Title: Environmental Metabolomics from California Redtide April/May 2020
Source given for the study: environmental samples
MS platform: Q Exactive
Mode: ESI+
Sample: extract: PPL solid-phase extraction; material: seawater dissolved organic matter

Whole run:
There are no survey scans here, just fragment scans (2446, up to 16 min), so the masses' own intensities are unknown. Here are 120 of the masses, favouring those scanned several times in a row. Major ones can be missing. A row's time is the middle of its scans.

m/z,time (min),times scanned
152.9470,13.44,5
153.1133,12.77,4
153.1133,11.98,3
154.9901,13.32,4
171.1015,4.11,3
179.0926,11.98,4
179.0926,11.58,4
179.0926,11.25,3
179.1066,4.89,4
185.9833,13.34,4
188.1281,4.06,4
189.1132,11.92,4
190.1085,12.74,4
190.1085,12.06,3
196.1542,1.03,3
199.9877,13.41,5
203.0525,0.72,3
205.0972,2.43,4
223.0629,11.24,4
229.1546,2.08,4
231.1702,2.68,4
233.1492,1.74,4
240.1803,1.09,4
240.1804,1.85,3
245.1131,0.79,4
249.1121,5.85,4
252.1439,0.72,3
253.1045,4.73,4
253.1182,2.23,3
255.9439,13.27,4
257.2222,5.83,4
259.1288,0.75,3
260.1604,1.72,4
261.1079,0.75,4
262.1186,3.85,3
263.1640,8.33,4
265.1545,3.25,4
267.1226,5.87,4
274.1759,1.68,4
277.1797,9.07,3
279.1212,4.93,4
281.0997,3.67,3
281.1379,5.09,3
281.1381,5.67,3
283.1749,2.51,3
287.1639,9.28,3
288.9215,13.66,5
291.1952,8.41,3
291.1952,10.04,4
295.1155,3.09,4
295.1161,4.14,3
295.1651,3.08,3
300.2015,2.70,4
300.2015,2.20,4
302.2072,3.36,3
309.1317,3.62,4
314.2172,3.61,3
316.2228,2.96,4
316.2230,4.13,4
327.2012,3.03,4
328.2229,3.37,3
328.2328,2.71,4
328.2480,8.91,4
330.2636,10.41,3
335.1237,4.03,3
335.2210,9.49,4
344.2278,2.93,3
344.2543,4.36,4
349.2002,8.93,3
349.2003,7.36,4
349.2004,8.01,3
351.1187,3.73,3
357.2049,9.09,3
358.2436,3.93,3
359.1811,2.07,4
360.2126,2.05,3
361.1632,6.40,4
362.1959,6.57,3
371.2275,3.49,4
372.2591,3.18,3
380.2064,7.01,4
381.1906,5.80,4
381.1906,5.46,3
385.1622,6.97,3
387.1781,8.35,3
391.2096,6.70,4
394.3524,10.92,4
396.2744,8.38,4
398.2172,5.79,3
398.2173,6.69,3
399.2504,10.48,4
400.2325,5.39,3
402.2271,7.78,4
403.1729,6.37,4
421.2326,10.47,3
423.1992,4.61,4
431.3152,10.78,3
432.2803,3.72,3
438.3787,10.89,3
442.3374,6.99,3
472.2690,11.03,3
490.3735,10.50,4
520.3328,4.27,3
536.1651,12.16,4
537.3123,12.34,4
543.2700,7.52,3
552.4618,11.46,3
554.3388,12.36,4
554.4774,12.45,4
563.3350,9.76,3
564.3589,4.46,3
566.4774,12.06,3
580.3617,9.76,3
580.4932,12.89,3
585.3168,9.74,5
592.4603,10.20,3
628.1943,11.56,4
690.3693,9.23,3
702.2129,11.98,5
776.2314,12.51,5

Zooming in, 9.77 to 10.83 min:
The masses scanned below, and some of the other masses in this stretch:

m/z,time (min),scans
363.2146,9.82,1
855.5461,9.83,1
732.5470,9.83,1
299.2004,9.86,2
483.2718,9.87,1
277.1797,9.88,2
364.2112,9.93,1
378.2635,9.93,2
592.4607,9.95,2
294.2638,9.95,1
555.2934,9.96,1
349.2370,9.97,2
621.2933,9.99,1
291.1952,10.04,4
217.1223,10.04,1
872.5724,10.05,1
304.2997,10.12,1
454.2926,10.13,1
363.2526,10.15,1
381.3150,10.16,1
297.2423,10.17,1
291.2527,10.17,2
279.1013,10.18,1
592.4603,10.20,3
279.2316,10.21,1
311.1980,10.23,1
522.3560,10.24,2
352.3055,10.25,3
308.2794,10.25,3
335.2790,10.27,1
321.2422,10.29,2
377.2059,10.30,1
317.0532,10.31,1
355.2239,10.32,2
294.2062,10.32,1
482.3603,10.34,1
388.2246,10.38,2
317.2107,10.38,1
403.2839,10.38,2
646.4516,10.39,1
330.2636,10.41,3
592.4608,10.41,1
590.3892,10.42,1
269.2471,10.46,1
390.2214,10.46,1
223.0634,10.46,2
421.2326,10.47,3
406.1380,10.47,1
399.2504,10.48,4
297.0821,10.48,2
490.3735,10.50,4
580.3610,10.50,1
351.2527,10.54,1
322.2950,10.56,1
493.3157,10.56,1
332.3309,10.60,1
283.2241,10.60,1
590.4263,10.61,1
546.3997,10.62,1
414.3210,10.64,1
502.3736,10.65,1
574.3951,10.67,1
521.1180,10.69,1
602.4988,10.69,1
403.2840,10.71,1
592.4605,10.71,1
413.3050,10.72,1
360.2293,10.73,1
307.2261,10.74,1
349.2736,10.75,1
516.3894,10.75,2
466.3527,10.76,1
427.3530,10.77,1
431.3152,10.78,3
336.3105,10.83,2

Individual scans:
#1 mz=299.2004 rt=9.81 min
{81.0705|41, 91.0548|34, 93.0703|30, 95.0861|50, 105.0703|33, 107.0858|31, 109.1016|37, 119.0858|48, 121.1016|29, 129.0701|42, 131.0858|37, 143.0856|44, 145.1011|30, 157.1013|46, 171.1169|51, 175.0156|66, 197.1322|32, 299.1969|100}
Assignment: Low-mass fragments fit 171.1169 C13H15+, 157.1013 C12H13+, 143.0856 C11H11+, 131.0858 C10H11+, 129.0701 C10H9+, 119.0858 C9H11+, 109.1016 C8H13+, 107.0858 C8H11+, 105.0703 C8H9+, 95.0861 C7H11+, 93.0703 C7H9+, 91.0548 C7H7+.

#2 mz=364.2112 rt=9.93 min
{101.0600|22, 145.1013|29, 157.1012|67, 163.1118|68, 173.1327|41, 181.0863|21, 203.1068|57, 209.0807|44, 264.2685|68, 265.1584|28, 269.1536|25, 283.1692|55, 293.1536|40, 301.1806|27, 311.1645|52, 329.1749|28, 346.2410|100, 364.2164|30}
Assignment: C20H30NO5+; most likely C20H26O5 as [M+NH4]+. No structure assigned.
Assigned peaks:
  364.2164 C20H30NO5+ precursor
  329.1749 C20H25O4+
  311.1645 C20H23O3+
  301.1806 C19H25O3+
  293.1536 C20H21O2+
  283.1692 C19H23O2+
  269.1536 C18H21O2+
  265.1584 C19H21O+
  209.0807 C11H13O4+
  203.1068 C13H15O2+
  181.0863 C10H13O3+
  173.1327 C13H17+
  163.1118 C11H15O+
  157.1012 C12H13+
  101.0600 C5H9O2+

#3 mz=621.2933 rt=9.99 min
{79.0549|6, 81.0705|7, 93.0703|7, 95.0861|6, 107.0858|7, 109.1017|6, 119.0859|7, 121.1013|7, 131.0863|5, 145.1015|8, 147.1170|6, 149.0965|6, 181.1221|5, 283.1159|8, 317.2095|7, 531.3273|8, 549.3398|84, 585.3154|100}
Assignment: Low-mass fragments fit 149.0965 C10H13O+, 147.1170 C11H15+, 119.0859 C9H11+, 109.1017 C8H13+, 107.0858 C8H11+, 95.0861 C7H11+, 93.0703 C7H9+.

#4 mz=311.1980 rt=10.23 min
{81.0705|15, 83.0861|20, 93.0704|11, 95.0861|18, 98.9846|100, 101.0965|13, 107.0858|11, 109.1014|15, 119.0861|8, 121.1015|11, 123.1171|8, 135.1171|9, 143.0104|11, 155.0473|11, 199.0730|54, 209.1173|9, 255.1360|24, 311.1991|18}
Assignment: C14H32O5P+; most likely C14H31O5P as [M+H]+. No structure assigned. Likely class: Organic phosphoric acids and derivatives.
Assigned peaks:
  311.1991 C14H32O5P+ precursor
  255.1360 C10H24O5P+
  199.0730 C6H16O5P+
  155.0473 C4H12O4P+
  143.0104 C2H8O5P+
  135.1171 C10H15+
  123.1171 C9H15+
  119.0861 C9H11+
  109.1014 C8H13+
  107.0858 C8H11+
  101.0965 C6H13O+
  98.9846 H4O4P+
  95.0861 C7H11+
  93.0704 C7H9+
  83.0861 C6H11+
  81.0705 C6H9+
Ranked candidates for C14H31O5P [M+H]+:
  CCCCOCCOP(=O)(OCCCC)OCCCC (in silico) (21%)
  something else (79%)

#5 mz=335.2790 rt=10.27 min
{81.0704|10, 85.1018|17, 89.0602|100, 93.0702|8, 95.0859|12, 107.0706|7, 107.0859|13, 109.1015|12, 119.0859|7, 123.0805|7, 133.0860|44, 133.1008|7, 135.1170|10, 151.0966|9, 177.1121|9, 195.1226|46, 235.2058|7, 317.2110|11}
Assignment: C18H39O5+; most likely C18H38O5 as [M+H]+. No structure assigned. Likely class: Organooxygen compounds.
Assigned peaks:
  235.2058 C16H27O+
  195.1226 C8H19O5+
  151.0966 C6H15O4+
  135.1170 C10H15+
  119.0859 C9H11+
  109.1015 C8H13+
  107.0859 C8H11+
  107.0706 C4H11O3+
  95.0859 C7H11+
  93.0702 C7H9+
  85.1018 C6H13+
  81.0704 C6H9+

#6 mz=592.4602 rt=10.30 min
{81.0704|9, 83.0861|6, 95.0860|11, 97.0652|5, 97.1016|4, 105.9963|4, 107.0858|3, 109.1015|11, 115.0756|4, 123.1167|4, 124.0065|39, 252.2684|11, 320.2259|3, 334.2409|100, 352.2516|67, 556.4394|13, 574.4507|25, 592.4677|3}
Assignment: C32H66NO6S+; most likely C32H65NO6S as [M+H]+. No structure assigned. Likely class: Fatty Acyls.
Assigned peaks:
  592.4677 C32H66NO6S+ precursor
  574.4507 C32H64NO5S+
  556.4394 C32H62NO4S+
  352.2516 C17H38NO4S+
  334.2409 C17H36NO3S+
  252.2684 C17H34N+
  124.0065 C2H6NO3S+
  123.1167 C9H15+
  115.0756 C6H11O2+
  109.1015 C8H13+
  97.1016 C7H13+
  97.0652 C6H9O+
  95.0860 C7H11+
  83.0861 C6H11+
  81.0704 C6H9+
Ranked candidates for C32H65NO6S [M+H]+:
  CC(C)CCCCCCCCCCCC(O)C(CS(=O)(=O)O)NC(=O)C(O)CCCCCCCCCCC(C)C (19%)
  CCCCCCCCCCCCCCC(O)C(CS(=O)(=O)O)NC(=O)C(O)CCCCCCCCCCCCC (3%)
  something else (78%)

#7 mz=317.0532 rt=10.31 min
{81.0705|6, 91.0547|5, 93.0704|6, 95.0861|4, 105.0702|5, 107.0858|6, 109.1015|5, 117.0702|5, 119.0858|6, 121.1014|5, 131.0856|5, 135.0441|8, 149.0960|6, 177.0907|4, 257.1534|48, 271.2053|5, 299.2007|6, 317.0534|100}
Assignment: Low-mass fragments fit 109.1015 C8H13+, 107.0858 C8H11+, 105.0702 C8H9+, 95.0861 C7H11+, 93.0704 C7H9+, 91.0547 C7H7+.

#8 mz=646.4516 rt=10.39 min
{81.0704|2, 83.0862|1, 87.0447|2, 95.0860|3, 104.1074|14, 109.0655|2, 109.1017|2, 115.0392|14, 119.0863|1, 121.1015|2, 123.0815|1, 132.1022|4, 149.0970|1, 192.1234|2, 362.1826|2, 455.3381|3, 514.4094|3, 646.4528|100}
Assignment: Mass differences fit C5H8O4 to 514.4094. Low-mass fragments fit 132.1022 C6H14NO2+, 115.0392 C5H7O3+, 109.1017 C8H13+, 109.0655 C7H9O+, 104.1074 C5H14NO+, 95.0860 C7H11+, 81.0704 C6H9+.

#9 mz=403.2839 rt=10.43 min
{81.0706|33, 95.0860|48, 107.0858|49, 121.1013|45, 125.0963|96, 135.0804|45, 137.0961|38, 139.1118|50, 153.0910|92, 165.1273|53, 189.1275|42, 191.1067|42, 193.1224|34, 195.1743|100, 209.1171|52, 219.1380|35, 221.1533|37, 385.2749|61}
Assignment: The ion is C25H39O4+.
Assigned peaks:
  385.2749 C25H37O3+
  221.1533 C14H21O2+
  219.1380 C14H19O2+
  209.1171 C12H17O3+
  195.1743 C13H23O+
  193.1224 C12H17O2+
  191.1067 C12H15O2+
  189.1275 C13H17O+
  165.1273 C11H17O+
  153.0910 C9H13O2+
  139.1118 C9H15O+
  137.0961 C9H13O+
  125.0963 C8H13O+
  107.0858 C8H11+
  95.0860 C7H11+
  81.0706 C6H9+

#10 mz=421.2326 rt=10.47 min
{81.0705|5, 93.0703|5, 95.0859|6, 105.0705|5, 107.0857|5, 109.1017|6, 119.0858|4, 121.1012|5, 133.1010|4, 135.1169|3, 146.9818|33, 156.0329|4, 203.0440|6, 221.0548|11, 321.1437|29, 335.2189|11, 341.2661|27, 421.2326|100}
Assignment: Likely Tri(butoxyethyl)phosphate, CCCCOCCOP(=O)(OCCOCCCC)OCCOCCCC (C18H39O7P, [M+Na]+). A better scan would help confirm this.
Assigned peaks:
  421.2326 C18H39NaO7P+ precursor
  341.2661 C18H38NaO4+
  321.1437 C12H27NaO6P+
  221.0548 C6H15NaO5P+
  203.0440 C6H13NaO4P+
  146.9818 C2H5NaO4P+
  135.1169 C10H15+
  119.0858 C9H11+
  109.1017 C8H13+
  107.0857 C8H11+
  105.0705 C8H9+
  95.0859 C7H11+
  93.0703 C7H9+
  81.0705 C6H9+
Ranked candidates for C18H39O7P [M+Na]+:
  Tri(butoxyethyl)phosphate, CCCCOCCOP(=O)(OCCOCCCC)OCCOCCCC (72%)
  tris[2-(2-methylpropoxy)ethyl] phosphate, CC(C)COCCOP(=O)(OCCOCC(C)C)OCCOCC(C)C (6%)
  tris(6-hydroxyhexyl) phosphate, O=P(OCCCCCCO)(OCCCCCCO)OCCCCCCO (4%)
  something else (18%)

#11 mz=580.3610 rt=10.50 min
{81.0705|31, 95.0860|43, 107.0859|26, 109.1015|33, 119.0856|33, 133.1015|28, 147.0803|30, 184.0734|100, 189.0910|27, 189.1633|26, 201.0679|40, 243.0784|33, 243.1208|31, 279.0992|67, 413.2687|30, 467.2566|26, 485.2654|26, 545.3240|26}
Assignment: Ion formula probably C28H55NO9P+. This spectrum alone may not be enough to confirm it.
Assigned peaks:
  545.3240 C28H50O8P+
  467.2566 C25H40O6P+
  413.2687 C26H37O4+
  279.0992 C11H20O6P+
  243.0784 C11H16O4P+
  201.0679 C9H14O3P+
  189.1633 C14H21+
  189.0910 C12H13O2+
  184.0734 C5H15NO4P+
  147.0803 C10H11O+
  119.0856 C9H11+
  109.1015 C8H13+
  107.0859 C8H11+
  95.0860 C7H11+
  81.0705 C6H9+

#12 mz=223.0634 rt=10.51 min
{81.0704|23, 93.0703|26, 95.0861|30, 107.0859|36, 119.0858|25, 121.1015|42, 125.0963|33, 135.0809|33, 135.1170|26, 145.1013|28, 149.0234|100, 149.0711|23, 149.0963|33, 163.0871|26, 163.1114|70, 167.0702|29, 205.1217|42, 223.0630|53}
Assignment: Low-mass fragments fit 125.0963 C8H13O+, 119.0858 C9H11+, 107.0859 C8H11+, 95.0861 C7H11+, 93.0703 C7H9+, 81.0704 C6H9+.

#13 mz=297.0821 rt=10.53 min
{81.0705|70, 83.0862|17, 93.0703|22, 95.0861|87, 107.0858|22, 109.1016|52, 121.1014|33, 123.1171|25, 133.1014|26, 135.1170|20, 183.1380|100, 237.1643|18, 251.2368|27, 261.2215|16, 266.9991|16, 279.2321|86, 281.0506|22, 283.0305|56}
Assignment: Low-mass fragments fit 95.0861 C7H11+, 93.0703 C7H9+.

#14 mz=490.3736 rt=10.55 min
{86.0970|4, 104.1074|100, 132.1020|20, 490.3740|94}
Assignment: Likely LDGCC 16:0, CCCCCCCCCCCCCCCC(=O)OCC(O)COC(OCC[N+](C)(C)C)C(=O)[O-] or a close isomer (C26H51NO7, [M+H]+).
Assigned peaks:
  490.3740 C26H52NO7+ precursor
  132.1020 C6H14NO2+
  104.1074 C5H14NO+

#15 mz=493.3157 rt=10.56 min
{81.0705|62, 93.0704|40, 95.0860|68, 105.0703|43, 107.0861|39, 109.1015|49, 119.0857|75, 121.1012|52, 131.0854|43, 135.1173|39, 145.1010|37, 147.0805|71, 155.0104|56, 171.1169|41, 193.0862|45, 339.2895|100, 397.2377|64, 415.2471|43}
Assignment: Ion formula probably C28H45O7+.
Assigned peaks:
  397.2377 C25H33O4+
  339.2895 C21H39O3+
  193.0862 C11H13O3+
  171.1169 C13H15+
  147.0805 C10H11O+
  135.1173 C10H15+
  131.0854 C10H11+
  119.0857 C9H11+
  109.1015 C8H13+
  107.0861 C8H11+
  105.0703 C8H9+
  95.0860 C7H11+
  93.0704 C7H9+
  81.0705 C6H9+

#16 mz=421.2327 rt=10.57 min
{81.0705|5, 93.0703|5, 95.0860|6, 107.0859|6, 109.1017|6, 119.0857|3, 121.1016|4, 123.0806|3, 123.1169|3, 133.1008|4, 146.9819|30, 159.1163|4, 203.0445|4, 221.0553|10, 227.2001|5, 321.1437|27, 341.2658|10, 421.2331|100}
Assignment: Tentatively Tri(butoxyethyl)phosphate, CCCCOCCOP(=O)(OCCOCCCC)OCCOCCCC (C18H39O7P, [M+Na]+). Likely class: Organic phosphoric acids and derivatives.
Assigned peaks:
  421.2331 C18H39NaO7P+ precursor
  321.1437 C12H27NaO6P+
  227.2001 C14H27O2+
  221.0553 C6H15NaO5P+
  203.0445 C6H13NaO4P+
  159.1163 C12H15+
  146.9819 C2H5NaO4P+
  123.1169 C9H15+
  119.0857 C9H11+
  109.1017 C8H13+
  107.0859 C8H11+
  95.0860 C7H11+
  93.0703 C7H9+
  81.0705 C6H9+
Ranked candidates for C18H39O7P [M+Na]+:
  Tri(butoxyethyl)phosphate, CCCCOCCOP(=O)(OCCOCCCC)OCCOCCCC (68%)
  something else (32%)

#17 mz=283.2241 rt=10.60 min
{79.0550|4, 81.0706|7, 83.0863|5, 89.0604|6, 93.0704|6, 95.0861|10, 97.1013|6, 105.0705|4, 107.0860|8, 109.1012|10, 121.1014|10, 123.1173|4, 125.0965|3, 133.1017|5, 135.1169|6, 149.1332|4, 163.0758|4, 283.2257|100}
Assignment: No confident match or formula.

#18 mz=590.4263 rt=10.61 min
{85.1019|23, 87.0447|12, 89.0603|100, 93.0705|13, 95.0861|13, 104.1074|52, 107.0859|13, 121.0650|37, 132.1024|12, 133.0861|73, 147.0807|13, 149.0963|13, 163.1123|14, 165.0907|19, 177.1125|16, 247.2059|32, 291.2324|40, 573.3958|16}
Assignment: The ion is C31H60NO9+. Likely class: Phenol ethers.
Assigned peaks:
  291.2324 C19H31O2+
  247.2059 C17H27O+
  165.0907 C10H13O2+
  163.1123 C11H15O+
  149.0963 C10H13O+
  147.0807 C10H11O+
  121.0650 C8H9O+
  107.0859 C8H11+
  95.0861 C7H11+
  93.0705 C7H9+
  87.0447 C4H7O2+
  85.1019 C6H13+

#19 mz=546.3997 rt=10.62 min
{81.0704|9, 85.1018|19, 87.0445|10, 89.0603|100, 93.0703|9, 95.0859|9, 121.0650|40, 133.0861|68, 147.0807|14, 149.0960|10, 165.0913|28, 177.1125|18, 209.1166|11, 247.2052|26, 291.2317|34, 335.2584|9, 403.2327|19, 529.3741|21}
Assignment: The ion is C29H56NO8+.
Assigned peaks:
  529.3741 C29H53O8+
  403.2327 C20H35O8+
  291.2317 C19H31O2+
  247.2052 C17H27O+
  209.1166 C12H17O3+
  165.0913 C10H13O2+
  149.0960 C10H13O+
  147.0807 C10H11O+
  121.0650 C8H9O+
  95.0859 C7H11+
  93.0703 C7H9+
  87.0445 C4H7O2+
  85.1018 C6H13+
  81.0704 C6H9+

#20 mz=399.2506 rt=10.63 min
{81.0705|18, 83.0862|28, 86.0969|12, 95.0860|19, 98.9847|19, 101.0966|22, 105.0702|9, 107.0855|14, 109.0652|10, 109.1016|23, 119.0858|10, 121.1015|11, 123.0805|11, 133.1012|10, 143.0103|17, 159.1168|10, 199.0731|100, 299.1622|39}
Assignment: Elutes with scan 10, and together they fit one molecule, C18H39O7P, as [M+Na]+ there and [M+H]+ here. From this scan alone: Low-mass fragments fit 159.1168 C12H15+, 119.0858 C9H11+, 109.1016 C8H13+, 109.0652 C7H9O+, 107.0855 C8H11+, 105.0702 C8H9+, 101.0966 C6H13O+, 95.0860 C7H11+, 86.0969 C5H12N+.

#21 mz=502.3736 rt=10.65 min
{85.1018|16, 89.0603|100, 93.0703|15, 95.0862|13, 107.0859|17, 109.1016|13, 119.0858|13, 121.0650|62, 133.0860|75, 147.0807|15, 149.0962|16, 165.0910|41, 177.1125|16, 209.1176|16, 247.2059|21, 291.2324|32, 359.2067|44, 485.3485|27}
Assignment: The ion is C27H52NO7+.
Assigned peaks:
  485.3485 C27H49O7+
  359.2067 C18H31O7+
  247.2059 C17H27O+
  209.1176 C12H17O3+
  165.0910 C10H13O2+
  149.0962 C10H13O+
  147.0807 C10H11O+
  121.0650 C8H9O+
  119.0858 C9H11+
  109.1016 C8H13+
  107.0859 C8H11+
  95.0862 C7H11+
  93.0703 C7H9+
  85.1018 C6H13+

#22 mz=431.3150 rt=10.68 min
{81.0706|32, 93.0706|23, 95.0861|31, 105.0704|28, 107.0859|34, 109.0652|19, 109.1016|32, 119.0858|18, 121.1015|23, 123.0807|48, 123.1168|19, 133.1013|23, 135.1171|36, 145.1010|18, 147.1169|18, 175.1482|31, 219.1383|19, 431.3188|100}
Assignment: The ion is C27H43O4+.
Assigned peaks:
  431.3188 C27H43O4+ precursor
  219.1383 C14H19O2+
  175.1482 C13H19+
  147.1169 C11H15+
  135.1171 C10H15+
  123.1168 C9H15+
  119.0858 C9H11+
  109.1016 C8H13+
  109.0652 C7H9O+
  107.0859 C8H11+
  105.0704 C8H9+
  95.0861 C7H11+
  93.0706 C7H9+
  81.0706 C6H9+

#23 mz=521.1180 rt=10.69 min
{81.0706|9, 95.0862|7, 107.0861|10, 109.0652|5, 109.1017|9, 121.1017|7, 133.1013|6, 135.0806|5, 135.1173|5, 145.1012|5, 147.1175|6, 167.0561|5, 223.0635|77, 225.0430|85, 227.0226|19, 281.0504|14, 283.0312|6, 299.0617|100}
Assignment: Low-mass fragments fit 147.1175 C11H15+, 109.1017 C8H13+, 107.0861 C8H11+.

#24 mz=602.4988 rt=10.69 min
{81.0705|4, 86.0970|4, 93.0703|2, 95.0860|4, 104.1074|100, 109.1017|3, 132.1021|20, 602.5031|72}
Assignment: Ion formula probably C34H68NO7+.
Assigned peaks:
  602.5031 C34H68NO7+ precursor
  132.1021 C6H14NO2+
  104.1074 C5H14NO+
  86.0970 C5H12N+
  81.0705 C6H9+

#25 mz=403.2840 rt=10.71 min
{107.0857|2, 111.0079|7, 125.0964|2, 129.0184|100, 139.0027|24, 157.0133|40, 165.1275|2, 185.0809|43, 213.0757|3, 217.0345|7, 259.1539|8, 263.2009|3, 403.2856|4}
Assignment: The ion is C25H39O4+. A better scan would help confirm this.
Assigned peaks:
  403.2856 C25H39O4+ precursor
  185.0809 C9H13O4+
  129.0184 C5H5O4+
  111.0079 C5H3O3+

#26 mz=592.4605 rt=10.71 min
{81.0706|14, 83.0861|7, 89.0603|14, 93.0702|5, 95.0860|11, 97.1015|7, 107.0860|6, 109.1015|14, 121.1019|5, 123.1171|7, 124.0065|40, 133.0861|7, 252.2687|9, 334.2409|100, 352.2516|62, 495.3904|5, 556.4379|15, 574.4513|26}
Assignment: C32H66NO6S+; most likely C32H65NO6S as [M+H]+. No structure assigned. Likely class: Fatty Acyls.
Assigned peaks:
  574.4513 C32H64NO5S+
  352.2516 C17H38NO4S+
  334.2409 C17H36NO3S+
  252.2687 C17H34N+
  124.0065 C2H6NO3S+
  123.1171 C9H15+
  109.1015 C8H13+
  107.0860 C8H11+
  97.1015 C7H13+
  95.0860 C7H11+
  93.0702 C7H9+
  83.0861 C6H11+
  81.0706 C6H9+
Ranked candidates for C32H65NO6S [M+H]+:
  CC(C)CCCCCCCCCCCC(O)C(CS(=O)(=O)O)NC(=O)C(O)CCCCCCCCCCC(C)C (18%)
  CCCCCCCCCCCCCCC(O)C(CS(=O)(=O)O)NC(=O)C(O)CCCCCCCCCCCCC (3%)
  something else (79%)

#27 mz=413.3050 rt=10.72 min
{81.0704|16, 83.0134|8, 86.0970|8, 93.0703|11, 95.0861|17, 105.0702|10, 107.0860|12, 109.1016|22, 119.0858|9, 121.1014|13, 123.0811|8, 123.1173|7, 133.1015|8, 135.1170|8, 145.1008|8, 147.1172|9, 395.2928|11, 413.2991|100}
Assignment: Low-mass fragments fit 147.1172 C11H15+, 135.1170 C10H15+, 123.1173 C9H15+, 119.0858 C9H11+, 109.1016 C8H13+, 107.0860 C8H11+, 105.0702 C8H9+, 95.0861 C7H11+, 93.0703 C7H9+, 86.0970 C5H12N+, 83.0134 C4H3O2+, 81.0704 C6H9+.

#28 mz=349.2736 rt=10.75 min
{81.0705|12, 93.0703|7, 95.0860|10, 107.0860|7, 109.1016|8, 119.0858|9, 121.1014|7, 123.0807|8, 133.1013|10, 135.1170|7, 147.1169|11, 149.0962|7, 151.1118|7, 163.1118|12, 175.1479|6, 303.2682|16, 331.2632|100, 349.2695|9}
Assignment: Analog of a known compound (CC1=C(CCC(C)CC(=O)O)C2(C)CCCC(C)(C)C2C(=O)C1); mass difference +28.0313, +C2H4. 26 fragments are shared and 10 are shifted. Likely C22H36O3, observed as [M+H]+. Treat the relationship as a lead only.
Assigned peaks:
  331.2632 C22H35O2+
  303.2682 C21H35O+
  175.1479 C13H19+
  163.1118 C11H15O+
  151.1118 C10H15O+
  149.0962 C10H13O+
  147.1169 C11H15+
  135.1170 C10H15+
  119.0858 C9H11+
  109.1016 C8H13+
  107.0860 C8H11+
  95.0860 C7H11+
  93.0703 C7H9+
  81.0705 C6H9+

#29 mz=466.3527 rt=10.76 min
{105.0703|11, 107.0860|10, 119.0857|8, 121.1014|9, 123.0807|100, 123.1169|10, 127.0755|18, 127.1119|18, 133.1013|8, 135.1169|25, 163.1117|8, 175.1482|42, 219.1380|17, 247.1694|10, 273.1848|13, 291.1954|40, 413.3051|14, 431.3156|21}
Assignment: Ion formula probably C27H48NO5+.
Assigned peaks:
  431.3156 C27H43O4+
  413.3051 C27H41O3+
  291.1954 C18H27O3+
  247.1694 C16H23O2+
  219.1380 C14H19O2+
  175.1482 C13H19+
  163.1117 C11H15O+
  135.1169 C10H15+
  127.1119 C8H15O+
  127.0755 C7H11O2+
  123.1169 C9H15+
  119.0857 C9H11+
  107.0860 C8H11+
  105.0703 C8H9+

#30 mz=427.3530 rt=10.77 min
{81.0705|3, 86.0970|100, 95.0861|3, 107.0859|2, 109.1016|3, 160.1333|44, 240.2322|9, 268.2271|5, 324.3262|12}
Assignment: C24H47N2O4+; most likely C24H46N2O4 as [M+H]+. No structure assigned. Likely class: Carboxylic acids and derivatives.
Assigned peaks:
  324.3262 C21H42NO+
  268.2271 C16H30NO2+
  240.2322 C15H30NO+
  160.1333 C8H18NO2+
  86.0970 C5H12N+

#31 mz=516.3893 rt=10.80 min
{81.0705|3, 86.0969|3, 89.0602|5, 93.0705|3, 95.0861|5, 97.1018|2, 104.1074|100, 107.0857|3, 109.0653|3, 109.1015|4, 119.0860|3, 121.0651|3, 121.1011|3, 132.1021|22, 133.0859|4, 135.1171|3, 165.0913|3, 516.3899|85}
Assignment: [M+H]+ of C28H53NO7; a weak lead is LDGCC 18:1, CCCCCCCCC=CCCCCCCCC(=O)OCC(O)COC(OCC[N+](C)(C)C)C(=O)[O-] or something close to it. A better scan would help confirm this.
Assigned peaks:
  516.3899 C28H54NO7+ precursor
  132.1021 C6H14NO2+
  104.1074 C5H14NO+
  95.0861 C7H11+

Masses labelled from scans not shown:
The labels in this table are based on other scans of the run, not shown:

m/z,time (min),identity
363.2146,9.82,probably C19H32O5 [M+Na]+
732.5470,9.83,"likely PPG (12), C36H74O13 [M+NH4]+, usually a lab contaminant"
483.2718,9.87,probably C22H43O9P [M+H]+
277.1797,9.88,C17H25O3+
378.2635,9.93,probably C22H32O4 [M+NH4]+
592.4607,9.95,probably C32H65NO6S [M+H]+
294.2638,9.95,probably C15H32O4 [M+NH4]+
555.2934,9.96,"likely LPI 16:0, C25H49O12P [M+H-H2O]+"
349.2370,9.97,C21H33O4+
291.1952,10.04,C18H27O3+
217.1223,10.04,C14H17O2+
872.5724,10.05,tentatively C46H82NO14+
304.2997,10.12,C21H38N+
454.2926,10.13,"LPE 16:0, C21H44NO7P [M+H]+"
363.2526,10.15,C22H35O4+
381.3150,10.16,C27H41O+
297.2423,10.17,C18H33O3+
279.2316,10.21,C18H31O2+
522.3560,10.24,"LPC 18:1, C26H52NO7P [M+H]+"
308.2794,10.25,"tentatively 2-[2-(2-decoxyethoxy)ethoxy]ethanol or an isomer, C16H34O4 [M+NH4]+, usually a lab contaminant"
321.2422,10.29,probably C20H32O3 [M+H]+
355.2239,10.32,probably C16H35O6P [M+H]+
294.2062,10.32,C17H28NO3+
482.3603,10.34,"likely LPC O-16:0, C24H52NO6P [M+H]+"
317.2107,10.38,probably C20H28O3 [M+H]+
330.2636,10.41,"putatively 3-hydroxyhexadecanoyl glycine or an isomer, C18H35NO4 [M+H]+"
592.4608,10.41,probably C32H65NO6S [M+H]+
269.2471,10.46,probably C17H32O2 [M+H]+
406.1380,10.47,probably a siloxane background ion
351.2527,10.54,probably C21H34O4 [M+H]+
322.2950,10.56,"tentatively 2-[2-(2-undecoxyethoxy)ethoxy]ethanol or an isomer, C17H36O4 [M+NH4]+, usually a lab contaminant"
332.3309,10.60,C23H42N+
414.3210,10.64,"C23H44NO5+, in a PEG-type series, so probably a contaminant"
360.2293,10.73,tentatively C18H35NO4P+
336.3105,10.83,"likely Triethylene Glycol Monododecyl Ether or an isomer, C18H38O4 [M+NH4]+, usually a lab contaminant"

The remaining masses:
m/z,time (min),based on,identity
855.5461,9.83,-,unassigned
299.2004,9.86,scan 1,unassigned
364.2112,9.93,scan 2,probably C20H26O5 [M+NH4]+
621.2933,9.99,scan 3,unassigned
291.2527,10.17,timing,"probably [M+H]+ of the molecule that gives 308.2794 (tentatively 2-[2-(2-decoxyethoxy)ethoxy]ethanol or an isomer), usually a lab contaminant"
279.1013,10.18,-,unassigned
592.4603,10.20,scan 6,probably C32H65NO6S [M+H]+
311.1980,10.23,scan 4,probably C14H31O5P [M+H]+
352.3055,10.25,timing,probably [M+NH4]+ of the molecule that gives 335.2790 (C18H38O5)
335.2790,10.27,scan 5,probably C18H38O5 [M+H]+
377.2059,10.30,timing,probably [M+Na]+ of the molecule that gives 355.2239 (C16H35O6P)
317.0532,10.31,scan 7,unassigned
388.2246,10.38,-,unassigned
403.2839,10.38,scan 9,C25H39O4+
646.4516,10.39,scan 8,unassigned
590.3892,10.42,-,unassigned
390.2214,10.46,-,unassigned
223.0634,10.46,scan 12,unassigned
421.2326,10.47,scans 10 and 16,"likely Tri(butoxyethyl)phosphate, C18H39O7P [M+Na]+, usually a lab contaminant"
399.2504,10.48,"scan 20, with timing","probably [M+H]+ of the molecule that gives 421.2326 (likely Tri(butoxyethyl)phosphate), usually a lab contaminant"
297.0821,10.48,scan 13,unassigned
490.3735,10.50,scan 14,"likely LDGCC 16:0 or an isomer, C26H51NO7 [M+H]+"
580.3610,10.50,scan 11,tentatively C28H55NO9P+
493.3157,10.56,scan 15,tentatively C28H45O7+
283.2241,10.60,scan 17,unassigned
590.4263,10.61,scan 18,"C31H60NO9+, in a PEG-type series, so probably a contaminant"
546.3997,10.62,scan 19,"C29H56NO8+, in a PEG-type series, so probably a contaminant"
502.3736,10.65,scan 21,"C27H52NO7+, in a PEG-type series, so probably a contaminant"
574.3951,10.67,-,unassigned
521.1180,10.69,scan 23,unassigned
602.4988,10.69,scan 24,tentatively C34H68NO7+
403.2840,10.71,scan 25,probably C25H39O4+
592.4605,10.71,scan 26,probably C32H65NO6S [M+H]+
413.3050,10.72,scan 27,unassigned
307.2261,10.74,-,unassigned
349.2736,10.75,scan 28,probably C22H36O3 [M+H]+
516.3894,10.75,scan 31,"tentatively LDGCC 18:1 or an isomer, C28H53NO7 [M+H]+"
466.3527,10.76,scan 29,tentatively C27H48NO5+
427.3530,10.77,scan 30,probably C24H46N2O4 [M+H]+
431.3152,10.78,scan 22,C27H43O4+

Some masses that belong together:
- At 10.25 min, 2 masses probably come from one molecule, tentatively 2-[2-(2-decoxyethoxy)ethoxy]ethanol or an isomer (C16H34O4), usually a lab contaminant: 308.2794 [M+NH4]+ and 291.2527 [M+H]+.
- At 10.27 min, 2 masses probably come from one molecule, C18H38O5: 335.2790 [M+H]+ and 352.3055 [M+NH4]+.
- At 10.32 min, 2 masses probably come from one molecule, C16H35O6P: 355.2239 [M+H]+ and 377.2059 [M+Na]+.
- At 10.47 min, 2 masses probably come from one molecule, likely Tri(butoxyethyl)phosphate (C18H39O7P), usually a lab contaminant: 421.2326 [M+Na]+ and 399.2504 [M+H]+.